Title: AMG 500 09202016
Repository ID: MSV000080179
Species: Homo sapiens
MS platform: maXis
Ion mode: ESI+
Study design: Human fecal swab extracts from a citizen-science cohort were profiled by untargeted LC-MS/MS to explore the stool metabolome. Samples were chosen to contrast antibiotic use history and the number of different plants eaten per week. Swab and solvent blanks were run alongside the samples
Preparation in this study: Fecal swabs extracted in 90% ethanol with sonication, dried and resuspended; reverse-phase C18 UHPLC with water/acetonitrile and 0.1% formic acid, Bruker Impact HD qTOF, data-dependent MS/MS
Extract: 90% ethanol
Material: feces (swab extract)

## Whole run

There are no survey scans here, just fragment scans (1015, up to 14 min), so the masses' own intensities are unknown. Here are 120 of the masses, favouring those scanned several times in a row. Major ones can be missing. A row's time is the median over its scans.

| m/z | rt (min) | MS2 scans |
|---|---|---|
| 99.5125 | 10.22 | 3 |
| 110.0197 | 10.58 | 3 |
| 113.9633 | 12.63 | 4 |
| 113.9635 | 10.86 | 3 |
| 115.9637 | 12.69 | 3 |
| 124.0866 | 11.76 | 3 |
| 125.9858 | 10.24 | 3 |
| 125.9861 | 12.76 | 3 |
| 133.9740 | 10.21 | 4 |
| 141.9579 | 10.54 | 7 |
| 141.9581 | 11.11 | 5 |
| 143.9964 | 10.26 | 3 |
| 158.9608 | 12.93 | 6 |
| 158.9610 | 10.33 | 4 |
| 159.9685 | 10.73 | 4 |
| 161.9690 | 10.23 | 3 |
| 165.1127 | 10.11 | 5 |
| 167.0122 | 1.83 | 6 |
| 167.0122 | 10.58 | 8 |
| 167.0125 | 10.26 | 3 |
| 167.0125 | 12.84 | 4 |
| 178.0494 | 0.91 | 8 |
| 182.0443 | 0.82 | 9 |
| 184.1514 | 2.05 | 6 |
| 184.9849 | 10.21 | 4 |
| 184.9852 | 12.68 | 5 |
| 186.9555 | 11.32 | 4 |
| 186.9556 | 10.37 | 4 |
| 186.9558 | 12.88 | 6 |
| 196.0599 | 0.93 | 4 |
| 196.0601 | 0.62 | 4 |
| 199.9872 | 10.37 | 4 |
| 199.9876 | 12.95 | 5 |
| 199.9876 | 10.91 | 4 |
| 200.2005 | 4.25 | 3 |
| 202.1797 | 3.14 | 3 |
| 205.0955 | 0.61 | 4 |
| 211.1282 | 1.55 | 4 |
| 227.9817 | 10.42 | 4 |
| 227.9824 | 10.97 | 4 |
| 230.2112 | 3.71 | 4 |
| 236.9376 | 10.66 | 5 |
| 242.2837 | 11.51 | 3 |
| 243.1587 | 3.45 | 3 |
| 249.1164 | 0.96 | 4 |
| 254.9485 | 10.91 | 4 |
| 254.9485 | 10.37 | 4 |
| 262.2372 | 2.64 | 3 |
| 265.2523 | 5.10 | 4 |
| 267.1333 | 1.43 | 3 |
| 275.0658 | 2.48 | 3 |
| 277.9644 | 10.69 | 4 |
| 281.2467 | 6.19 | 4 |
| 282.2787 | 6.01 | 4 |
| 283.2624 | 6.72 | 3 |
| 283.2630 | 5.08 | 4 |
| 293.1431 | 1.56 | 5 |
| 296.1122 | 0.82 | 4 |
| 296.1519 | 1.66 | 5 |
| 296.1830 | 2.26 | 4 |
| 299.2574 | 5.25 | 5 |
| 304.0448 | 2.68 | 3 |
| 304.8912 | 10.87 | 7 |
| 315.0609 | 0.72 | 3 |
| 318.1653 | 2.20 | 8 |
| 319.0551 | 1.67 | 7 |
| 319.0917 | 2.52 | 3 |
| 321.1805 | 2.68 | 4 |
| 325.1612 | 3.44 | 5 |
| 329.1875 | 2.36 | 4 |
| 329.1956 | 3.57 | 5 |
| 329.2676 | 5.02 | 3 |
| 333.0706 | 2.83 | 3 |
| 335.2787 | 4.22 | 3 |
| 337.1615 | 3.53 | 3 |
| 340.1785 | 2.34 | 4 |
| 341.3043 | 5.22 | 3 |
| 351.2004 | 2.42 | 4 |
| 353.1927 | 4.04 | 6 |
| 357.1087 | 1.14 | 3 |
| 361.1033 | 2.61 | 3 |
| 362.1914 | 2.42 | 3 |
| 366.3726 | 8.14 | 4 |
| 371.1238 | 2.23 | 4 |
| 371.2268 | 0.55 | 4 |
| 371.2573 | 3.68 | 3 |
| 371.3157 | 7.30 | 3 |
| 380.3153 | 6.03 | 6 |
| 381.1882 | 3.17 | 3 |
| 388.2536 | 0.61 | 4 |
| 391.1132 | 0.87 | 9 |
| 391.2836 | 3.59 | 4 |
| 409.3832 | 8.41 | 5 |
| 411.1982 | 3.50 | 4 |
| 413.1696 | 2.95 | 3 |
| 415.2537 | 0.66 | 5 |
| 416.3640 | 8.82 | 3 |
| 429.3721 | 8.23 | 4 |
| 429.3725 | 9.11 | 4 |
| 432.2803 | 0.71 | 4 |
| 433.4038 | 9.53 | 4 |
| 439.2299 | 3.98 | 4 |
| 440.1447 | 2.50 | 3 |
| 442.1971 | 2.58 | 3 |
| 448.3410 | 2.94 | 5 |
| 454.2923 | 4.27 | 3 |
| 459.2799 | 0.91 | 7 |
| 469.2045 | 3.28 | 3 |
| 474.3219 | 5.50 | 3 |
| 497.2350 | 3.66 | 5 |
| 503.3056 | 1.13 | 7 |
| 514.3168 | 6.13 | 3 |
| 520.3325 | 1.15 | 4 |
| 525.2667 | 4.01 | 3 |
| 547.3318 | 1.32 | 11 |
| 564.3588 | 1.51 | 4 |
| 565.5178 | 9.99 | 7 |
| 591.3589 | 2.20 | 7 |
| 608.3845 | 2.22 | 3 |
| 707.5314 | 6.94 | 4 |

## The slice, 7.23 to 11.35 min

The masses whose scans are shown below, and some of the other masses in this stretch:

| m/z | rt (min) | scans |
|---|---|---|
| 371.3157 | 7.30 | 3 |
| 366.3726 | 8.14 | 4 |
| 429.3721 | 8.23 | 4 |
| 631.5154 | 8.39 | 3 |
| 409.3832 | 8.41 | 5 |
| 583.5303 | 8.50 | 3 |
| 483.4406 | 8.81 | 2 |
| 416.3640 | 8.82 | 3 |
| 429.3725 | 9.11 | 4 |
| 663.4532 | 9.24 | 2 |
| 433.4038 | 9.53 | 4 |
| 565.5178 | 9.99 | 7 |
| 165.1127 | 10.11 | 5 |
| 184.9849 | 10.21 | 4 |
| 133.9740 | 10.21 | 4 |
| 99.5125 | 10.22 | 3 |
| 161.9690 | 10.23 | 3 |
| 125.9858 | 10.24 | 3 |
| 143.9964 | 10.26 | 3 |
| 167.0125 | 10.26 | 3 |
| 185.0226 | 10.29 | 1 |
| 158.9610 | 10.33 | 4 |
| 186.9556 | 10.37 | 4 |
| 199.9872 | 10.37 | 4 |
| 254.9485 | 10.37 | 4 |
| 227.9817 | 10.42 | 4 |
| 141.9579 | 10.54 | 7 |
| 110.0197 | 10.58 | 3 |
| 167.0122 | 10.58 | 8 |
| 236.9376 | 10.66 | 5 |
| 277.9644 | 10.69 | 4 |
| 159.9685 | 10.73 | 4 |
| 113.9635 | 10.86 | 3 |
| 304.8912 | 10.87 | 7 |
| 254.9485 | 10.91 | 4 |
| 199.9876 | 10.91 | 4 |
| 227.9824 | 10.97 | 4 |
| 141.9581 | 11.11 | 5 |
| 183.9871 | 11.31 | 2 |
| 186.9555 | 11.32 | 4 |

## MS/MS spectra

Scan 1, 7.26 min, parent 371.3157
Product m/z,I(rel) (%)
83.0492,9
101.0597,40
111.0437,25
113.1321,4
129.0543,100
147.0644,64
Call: [M+H]+ of C22H42O4. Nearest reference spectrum Di(2-ethylhexyl) adipate, CCCCC(CC)COC(=O)CCCCC(=O)OCC(CC)CCCC; the fit is partial, so an isomer is as likely.
Peaks:
- 101.0597 = C5H9O2+
- 111.0437 = C6H7O2+
- 129.0543 = C6H9O3+
- 147.0644 = C6H11O4+

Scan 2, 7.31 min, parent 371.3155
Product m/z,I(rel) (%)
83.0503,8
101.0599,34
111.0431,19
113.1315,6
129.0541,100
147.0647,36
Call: [M+H]+ of C22H42O4. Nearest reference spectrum Di(2-ethylhexyl) adipate, C(CCCC(=O)OCC(CC)CCCC)C(=O)OCC(CC)CCCC; the fit is partial, so an isomer is as likely. Compound class: Lipids and lipid-like molecules > Fatty Acyls.
Peaks:
- 101.0599 = C5H9O2+
- 111.0431 = C6H7O2+
- 129.0541 = C6H9O3+
- 147.0647 = C6H11O4+

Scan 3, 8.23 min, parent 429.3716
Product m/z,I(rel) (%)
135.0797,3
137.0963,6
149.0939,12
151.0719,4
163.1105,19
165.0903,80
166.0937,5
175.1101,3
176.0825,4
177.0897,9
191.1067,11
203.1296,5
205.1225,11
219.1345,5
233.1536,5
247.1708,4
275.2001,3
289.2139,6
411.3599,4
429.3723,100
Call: The ion is C29H49O2+. Likely class: Prenol lipids.
Peaks:
- 135.0797 = C9H11O+
- 137.0963 = C9H13O+
- 163.1105 = C11H15O+
- 165.0903 = C10H13O2+
- 177.0897 = C11H13O2+
- 191.1067 = C12H15O2+
- 205.1225 = C13H17O2+
- 233.1536 = C15H21O2+
- 275.2001 = C18H27O2+
- 289.2139 = C19H29O2+
- 411.3599 = C29H47O+ (loss of H2O)
- 429.3723 = C29H49O2+ precursor

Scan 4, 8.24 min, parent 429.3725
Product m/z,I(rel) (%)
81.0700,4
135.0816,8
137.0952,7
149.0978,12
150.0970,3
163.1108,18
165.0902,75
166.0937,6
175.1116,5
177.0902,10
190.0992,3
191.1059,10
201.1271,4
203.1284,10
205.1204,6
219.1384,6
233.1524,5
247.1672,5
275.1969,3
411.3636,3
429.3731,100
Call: The ion is C29H49O2+. Likely class: Prenol lipids.
Peaks:
- 81.0700 = C6H9+
- 137.0952 = C9H13O+
- 163.1108 = C11H15O+
- 165.0902 = C10H13O2+
- 175.1116 = C12H15O+
- 177.0902 = C11H13O2+
- 191.1059 = C12H15O2+
- 201.1271 = C14H17O+
- 219.1384 = C14H19O2+
- 233.1524 = C15H21O2+
- 247.1672 = C16H23O2+
- 429.3731 = C29H49O2+ precursor

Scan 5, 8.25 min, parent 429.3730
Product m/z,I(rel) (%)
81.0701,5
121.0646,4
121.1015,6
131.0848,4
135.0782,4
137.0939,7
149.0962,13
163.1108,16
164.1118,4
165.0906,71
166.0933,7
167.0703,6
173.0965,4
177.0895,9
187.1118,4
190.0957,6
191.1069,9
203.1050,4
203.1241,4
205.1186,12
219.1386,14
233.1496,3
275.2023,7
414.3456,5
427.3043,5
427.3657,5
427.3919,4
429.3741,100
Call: The ion is C29H49O2+. Likely class: Prenol lipids.
Ranked candidates for C29H48O2 [M+H]+:
- Cc1c(C)c2c(c(C)c1O)CCC(C)(C=CCC(C)CCCC(C)CCCC(C)C)O2 (0.26)
- other (0.74)
Peaks:
- 81.0701 = C6H9+
- 121.0646 = C8H9O+
- 121.1015 = C9H13+
- 131.0848 = C10H11+
- 149.0962 = C10H13O+
- 163.1108 = C11H15O+
- 165.0906 = C10H13O2+
- 173.0965 = C12H13O+
- 177.0895 = C11H13O2+
- 187.1118 = C13H15O+
- 191.1069 = C12H15O2+
- 203.1050 = C13H15O2+
- 219.1386 = C14H19O2+
- 429.3741 = C29H49O2+ precursor

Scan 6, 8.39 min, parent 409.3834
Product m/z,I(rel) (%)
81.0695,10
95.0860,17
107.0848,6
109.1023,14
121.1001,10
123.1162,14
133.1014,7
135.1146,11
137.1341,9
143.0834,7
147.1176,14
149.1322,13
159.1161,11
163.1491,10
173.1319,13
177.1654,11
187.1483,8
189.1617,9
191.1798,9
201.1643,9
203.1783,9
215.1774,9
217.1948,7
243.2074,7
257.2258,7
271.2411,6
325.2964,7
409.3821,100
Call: The ion is C30H49+.
Peaks:
- 81.0695 = C6H9+
- 95.0860 = C7H11+
- 107.0848 = C8H11+
- 121.1001 = C9H13+
- 123.1162 = C9H15+
- 133.1014 = C10H13+
- 149.1322 = C11H17+
- 159.1161 = C12H15+
- 173.1319 = C13H17+
- 187.1483 = C14H19+
- 191.1798 = C14H23+
- 201.1643 = C15H21+
- 203.1783 = C15H23+
- 217.1948 = C16H25+
- 257.2258 = C19H29+
- 271.2411 = C20H31+
- 409.3821 = C30H49+ precursor

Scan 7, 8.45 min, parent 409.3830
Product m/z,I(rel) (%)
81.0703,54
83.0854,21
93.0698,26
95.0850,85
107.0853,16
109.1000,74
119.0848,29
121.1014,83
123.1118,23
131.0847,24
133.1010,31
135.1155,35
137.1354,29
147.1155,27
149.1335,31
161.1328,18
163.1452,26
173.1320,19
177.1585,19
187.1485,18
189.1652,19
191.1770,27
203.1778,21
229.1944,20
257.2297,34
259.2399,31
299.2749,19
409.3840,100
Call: The ion is C30H49+.
Peaks:
- 81.0703 = C6H9+
- 83.0854 = C6H11+
- 93.0698 = C7H9+
- 95.0850 = C7H11+
- 107.0853 = C8H11+
- 109.1000 = C8H13+
- 119.0848 = C9H11+
- 121.1014 = C9H13+
- 131.0847 = C10H11+
- 133.1010 = C10H13+
- 135.1155 = C10H15+
- 147.1155 = C11H15+
- 161.1328 = C12H17+
- 173.1320 = C13H17+
- 187.1485 = C14H19+
- 203.1778 = C15H23+
- 229.1944 = C17H25+
- 259.2399 = C19H31+
- 409.3840 = C30H49+ precursor

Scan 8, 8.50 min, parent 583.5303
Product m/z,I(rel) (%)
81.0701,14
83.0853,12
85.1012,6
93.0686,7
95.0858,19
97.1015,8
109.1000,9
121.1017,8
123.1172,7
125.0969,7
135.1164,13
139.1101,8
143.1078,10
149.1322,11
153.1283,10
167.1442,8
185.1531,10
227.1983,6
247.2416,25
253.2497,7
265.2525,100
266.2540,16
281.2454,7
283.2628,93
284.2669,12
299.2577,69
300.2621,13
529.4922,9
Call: C36H71O5+; most likely C36H70O5 as [M+H]+. No structure assigned. Likely class: Fatty Acyls.
Ranked candidates for C36H70O5 [M+H]+:
- 12-(12-hydroxyoctadecanoyloxy)octadecanoic acid, CCCCCCC(O)CCCCCCCCCCC(=O)OC(CCCCCC)CCCCCCCCCCC(=O)O (0.13)
- 12-(7-hydroxyoctadecanoyloxy)octadecanoic acid, CCCCCCCCCCCC(O)CCCCCC(=O)OC(CCCCCC)CCCCCCCCCCC(=O)O (0.06)
- other (0.81)
Peaks:
- 81.0701 = C6H9+
- 83.0853 = C6H11+
- 85.1012 = C6H13+
- 95.0858 = C7H11+
- 97.1015 = C7H13+
- 109.1000 = C8H13+
- 121.1017 = C9H13+
- 123.1172 = C9H15+
- 135.1164 = C10H15+
- 149.1322 = C11H17+
- 185.1531 = C11H21O2+
- 247.2416 = C18H31+
- 265.2525 = C18H33O+
- 281.2454 = C18H33O2+
- 283.2628 = C18H35O2+
- 299.2577 = C18H35O3+

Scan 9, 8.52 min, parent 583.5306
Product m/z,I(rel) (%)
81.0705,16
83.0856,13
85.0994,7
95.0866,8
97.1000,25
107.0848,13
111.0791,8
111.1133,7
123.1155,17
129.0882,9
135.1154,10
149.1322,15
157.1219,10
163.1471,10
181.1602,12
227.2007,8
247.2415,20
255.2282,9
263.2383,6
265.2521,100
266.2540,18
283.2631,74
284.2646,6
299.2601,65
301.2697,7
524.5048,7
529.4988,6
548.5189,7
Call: C36H71O5+; most likely C36H70O5 as [M+H]+. No structure assigned. Likely class: Fatty Acyls.
Ranked candidates for C36H70O5 [M+H]+:
- 12-(12-hydroxyoctadecanoyloxy)octadecanoic acid, CCCCCCC(O)CCCCCCCCCCC(=O)OC(CCCCCC)CCCCCCCCCCC(=O)O (0.13)
- 12-(7-hydroxyoctadecanoyloxy)octadecanoic acid, CCCCCCCCCCCC(O)CCCCCC(=O)OC(CCCCCC)CCCCCCCCCCC(=O)O (0.06)
- other (0.81)
Peaks:
- 81.0705 = C6H9+
- 83.0856 = C6H11+
- 97.1000 = C7H13+
- 107.0848 = C8H11+
- 123.1155 = C9H15+
- 149.1322 = C11H17+
- 157.1219 = C9H17O2+
- 163.1471 = C12H19+
- 227.2007 = C14H27O2+
- 247.2415 = C18H31+
- 265.2521 = C18H33O+
- 283.2631 = C18H35O2+
- 529.4988 = C36H65O2+ (loss of 3 H2O)

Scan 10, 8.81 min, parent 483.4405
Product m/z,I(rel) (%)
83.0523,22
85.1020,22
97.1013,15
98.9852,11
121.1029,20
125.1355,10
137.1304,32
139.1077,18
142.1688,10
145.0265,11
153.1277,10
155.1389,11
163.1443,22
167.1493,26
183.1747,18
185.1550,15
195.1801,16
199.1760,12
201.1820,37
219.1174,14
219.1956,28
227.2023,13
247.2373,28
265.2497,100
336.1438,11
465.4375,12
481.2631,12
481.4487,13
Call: Tentative composition C30H59O4+. Some main peaks are unassigned, so the spectrum may be mixed.

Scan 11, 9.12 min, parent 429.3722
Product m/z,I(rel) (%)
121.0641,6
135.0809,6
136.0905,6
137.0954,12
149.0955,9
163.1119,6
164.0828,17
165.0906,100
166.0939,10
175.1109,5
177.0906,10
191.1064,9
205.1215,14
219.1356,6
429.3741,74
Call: The ion is C29H49O2+. Likely class: Prenol lipids.
Peaks:
- 121.0641 = C8H9O+
- 135.0809 = C9H11O+
- 137.0954 = C9H13O+
- 149.0955 = C10H13O+
- 163.1119 = C11H15O+
- 164.0828 = C10H12O2+•
- 165.0906 = C10H13O2+
- 175.1109 = C12H15O+
- 177.0906 = C11H13O2+
- 191.1064 = C12H15O2+
- 205.1215 = C13H17O2+
- 429.3741 = C29H49O2+ precursor

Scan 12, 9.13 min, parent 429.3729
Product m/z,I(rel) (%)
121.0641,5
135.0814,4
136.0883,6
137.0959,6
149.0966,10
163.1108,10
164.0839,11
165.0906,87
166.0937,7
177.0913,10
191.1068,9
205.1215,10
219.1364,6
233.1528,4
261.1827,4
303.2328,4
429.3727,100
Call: The ion is C29H49O2+. Likely class: Prenol lipids.
Peaks:
- 121.0641 = C8H9O+
- 137.0959 = C9H13O+
- 149.0966 = C10H13O+
- 163.1108 = C11H15O+
- 165.0906 = C10H13O2+
- 177.0913 = C11H13O2+
- 191.1068 = C12H15O2+
- 205.1215 = C13H17O2+
- 219.1364 = C14H19O2+
- 233.1528 = C15H21O2+
- 261.1827 = C17H25O2+
- 303.2328 = C20H31O2+
- 429.3727 = C29H49O2+ precursor

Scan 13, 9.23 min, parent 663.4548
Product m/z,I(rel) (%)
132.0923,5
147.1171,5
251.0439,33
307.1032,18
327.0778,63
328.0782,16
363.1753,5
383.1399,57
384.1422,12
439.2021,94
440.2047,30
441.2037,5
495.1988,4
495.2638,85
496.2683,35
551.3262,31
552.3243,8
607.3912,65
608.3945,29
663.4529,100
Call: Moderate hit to Tris(2,4-di-tert-butylphenyl)phosphate, CC(C)(C)c1ccc(OP(=O)(Oc2ccc(C(C)(C)C)cc2C(C)(C)C)Oc2ccc(C(C)(C)C)cc2C(C)(C)C)c(C(C)(C)C)c1; C42H63O4P as [M+H]+. The formula is firmer than the structure. Belongs to Organic acids and derivatives / Organic phosphoric acids and derivatives.
Peaks:
- 383.1399 = C22H24O4P+
- 439.2021 = C26H32O4P+
- 495.2638 = C30H40O4P+
- 551.3262 = C34H48O4P+
- 607.3912 = C38H56O4P+ (loss of C4H8)
- 663.4529 = C42H64O4P+ precursor

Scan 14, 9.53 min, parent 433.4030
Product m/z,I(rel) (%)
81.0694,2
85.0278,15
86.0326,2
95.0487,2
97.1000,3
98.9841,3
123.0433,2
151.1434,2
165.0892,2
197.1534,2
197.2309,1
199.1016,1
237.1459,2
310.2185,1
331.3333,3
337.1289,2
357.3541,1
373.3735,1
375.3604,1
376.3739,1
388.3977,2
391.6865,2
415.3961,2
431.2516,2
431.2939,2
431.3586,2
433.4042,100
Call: The ion is C29H53O2+.
Peaks:
- 81.0694 = C6H9+
- 85.0278 = C4H5O2+
- 95.0487 = C6H7O+
- 97.1000 = C7H13+
- 123.0433 = C7H7O2+
- 197.1534 = C12H21O2+
- 331.3333 = C24H43+
- 375.3604 = C26H47O+ (loss of C3H6O)
- 433.4042 = C29H53O2+ precursor

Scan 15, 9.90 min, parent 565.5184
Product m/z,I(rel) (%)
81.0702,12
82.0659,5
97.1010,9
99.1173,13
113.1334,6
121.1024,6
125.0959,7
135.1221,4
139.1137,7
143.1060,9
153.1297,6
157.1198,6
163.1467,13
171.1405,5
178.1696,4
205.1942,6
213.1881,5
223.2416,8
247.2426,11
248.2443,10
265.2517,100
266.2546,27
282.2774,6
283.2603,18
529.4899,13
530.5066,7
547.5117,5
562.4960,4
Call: The ion is C36H69O4+. Likely class: Fatty Acyls.
Peaks:
- 81.0702 = C6H9+
- 97.1010 = C7H13+
- 99.1173 = C7H15+
- 125.0959 = C8H13O+
- 143.1060 = C8H15O2+
- 163.1467 = C12H19+
- 205.1942 = C15H25+
- 223.2416 = C16H31+
- 247.2426 = C18H31+
- 265.2517 = C18H33O+

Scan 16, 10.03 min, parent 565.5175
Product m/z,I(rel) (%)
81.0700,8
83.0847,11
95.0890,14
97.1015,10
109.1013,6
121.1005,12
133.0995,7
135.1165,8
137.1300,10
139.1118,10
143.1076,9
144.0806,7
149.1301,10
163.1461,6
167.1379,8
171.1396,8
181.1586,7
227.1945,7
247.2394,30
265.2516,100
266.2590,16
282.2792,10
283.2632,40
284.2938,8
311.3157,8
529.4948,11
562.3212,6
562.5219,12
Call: The ion is C36H69O4+. Likely class: Fatty Acyls.
Peaks:
- 81.0700 = C6H9+
- 83.0847 = C6H11+
- 97.1015 = C7H13+
- 109.1013 = C8H13+
- 121.1005 = C9H13+
- 135.1165 = C10H15+
- 139.1118 = C9H15O+
- 181.1586 = C12H21O+
- 265.2516 = C18H33O+
- 283.2632 = C18H35O2+
- 529.4948 = C36H65O2+ (loss of 2 H2O)

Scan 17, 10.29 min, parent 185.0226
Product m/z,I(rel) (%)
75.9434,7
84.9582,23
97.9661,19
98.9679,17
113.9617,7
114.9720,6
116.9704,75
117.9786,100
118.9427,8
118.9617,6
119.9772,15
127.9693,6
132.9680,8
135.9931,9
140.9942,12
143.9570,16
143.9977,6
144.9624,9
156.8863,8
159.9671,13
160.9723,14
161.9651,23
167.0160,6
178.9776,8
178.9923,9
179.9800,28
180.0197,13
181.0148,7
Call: Reads as inorganic or metal-containing ion.

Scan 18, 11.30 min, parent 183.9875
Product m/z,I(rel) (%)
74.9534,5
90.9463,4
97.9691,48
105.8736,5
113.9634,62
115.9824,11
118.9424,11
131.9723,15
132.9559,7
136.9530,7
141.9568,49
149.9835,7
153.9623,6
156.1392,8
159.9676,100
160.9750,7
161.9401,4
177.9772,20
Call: Reads as inorganic or metal-containing ion.

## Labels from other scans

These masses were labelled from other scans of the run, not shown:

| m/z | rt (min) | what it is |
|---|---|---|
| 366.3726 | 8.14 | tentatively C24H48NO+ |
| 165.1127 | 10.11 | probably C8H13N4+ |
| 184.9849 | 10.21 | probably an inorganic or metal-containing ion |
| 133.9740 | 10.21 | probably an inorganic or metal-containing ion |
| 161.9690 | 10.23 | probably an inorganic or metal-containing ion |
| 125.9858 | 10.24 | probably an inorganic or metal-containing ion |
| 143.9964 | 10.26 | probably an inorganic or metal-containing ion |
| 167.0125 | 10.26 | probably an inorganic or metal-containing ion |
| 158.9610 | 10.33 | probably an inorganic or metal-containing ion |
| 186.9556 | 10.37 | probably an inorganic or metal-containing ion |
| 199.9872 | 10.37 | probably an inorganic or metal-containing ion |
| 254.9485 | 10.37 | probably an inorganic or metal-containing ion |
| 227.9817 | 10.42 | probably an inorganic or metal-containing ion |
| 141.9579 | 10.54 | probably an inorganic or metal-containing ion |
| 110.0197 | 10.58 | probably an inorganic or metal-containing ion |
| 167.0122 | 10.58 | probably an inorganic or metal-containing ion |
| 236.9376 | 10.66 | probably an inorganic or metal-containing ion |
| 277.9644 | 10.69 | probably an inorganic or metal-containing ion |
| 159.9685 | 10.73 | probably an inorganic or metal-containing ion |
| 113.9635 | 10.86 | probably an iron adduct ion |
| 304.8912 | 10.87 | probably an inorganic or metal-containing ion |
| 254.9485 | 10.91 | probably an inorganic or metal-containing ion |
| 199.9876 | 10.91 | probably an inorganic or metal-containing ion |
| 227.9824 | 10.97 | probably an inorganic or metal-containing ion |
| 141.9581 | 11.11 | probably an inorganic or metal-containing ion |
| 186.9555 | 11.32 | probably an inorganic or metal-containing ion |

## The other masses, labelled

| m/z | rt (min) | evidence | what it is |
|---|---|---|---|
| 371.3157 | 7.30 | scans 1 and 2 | tentatively Di(2-ethylhexyl) adipate or an isomer, C22H42O4 [M+H]+, usually a lab contaminant |
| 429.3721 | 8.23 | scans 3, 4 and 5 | C29H49O2+ |
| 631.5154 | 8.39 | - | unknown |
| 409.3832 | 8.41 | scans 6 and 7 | C30H49+ |
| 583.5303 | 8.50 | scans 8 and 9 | probably C36H70O5 [M+H]+ |
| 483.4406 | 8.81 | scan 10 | tentatively C30H59O4+ (the spectrum may be mixed) |
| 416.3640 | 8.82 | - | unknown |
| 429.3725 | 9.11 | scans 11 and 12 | C29H49O2+ |
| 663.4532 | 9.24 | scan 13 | tentatively Tris(2,4-di-tert-butylphenyl)phosphate or an isomer, C42H63O4P [M+H]+, usually a lab contaminant |
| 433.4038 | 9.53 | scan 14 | C29H53O2+ |
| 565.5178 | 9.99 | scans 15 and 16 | C36H69O4+ |
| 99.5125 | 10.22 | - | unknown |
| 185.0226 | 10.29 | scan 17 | probably an inorganic or metal-containing ion |
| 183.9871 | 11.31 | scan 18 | probably an inorganic or metal-containing ion |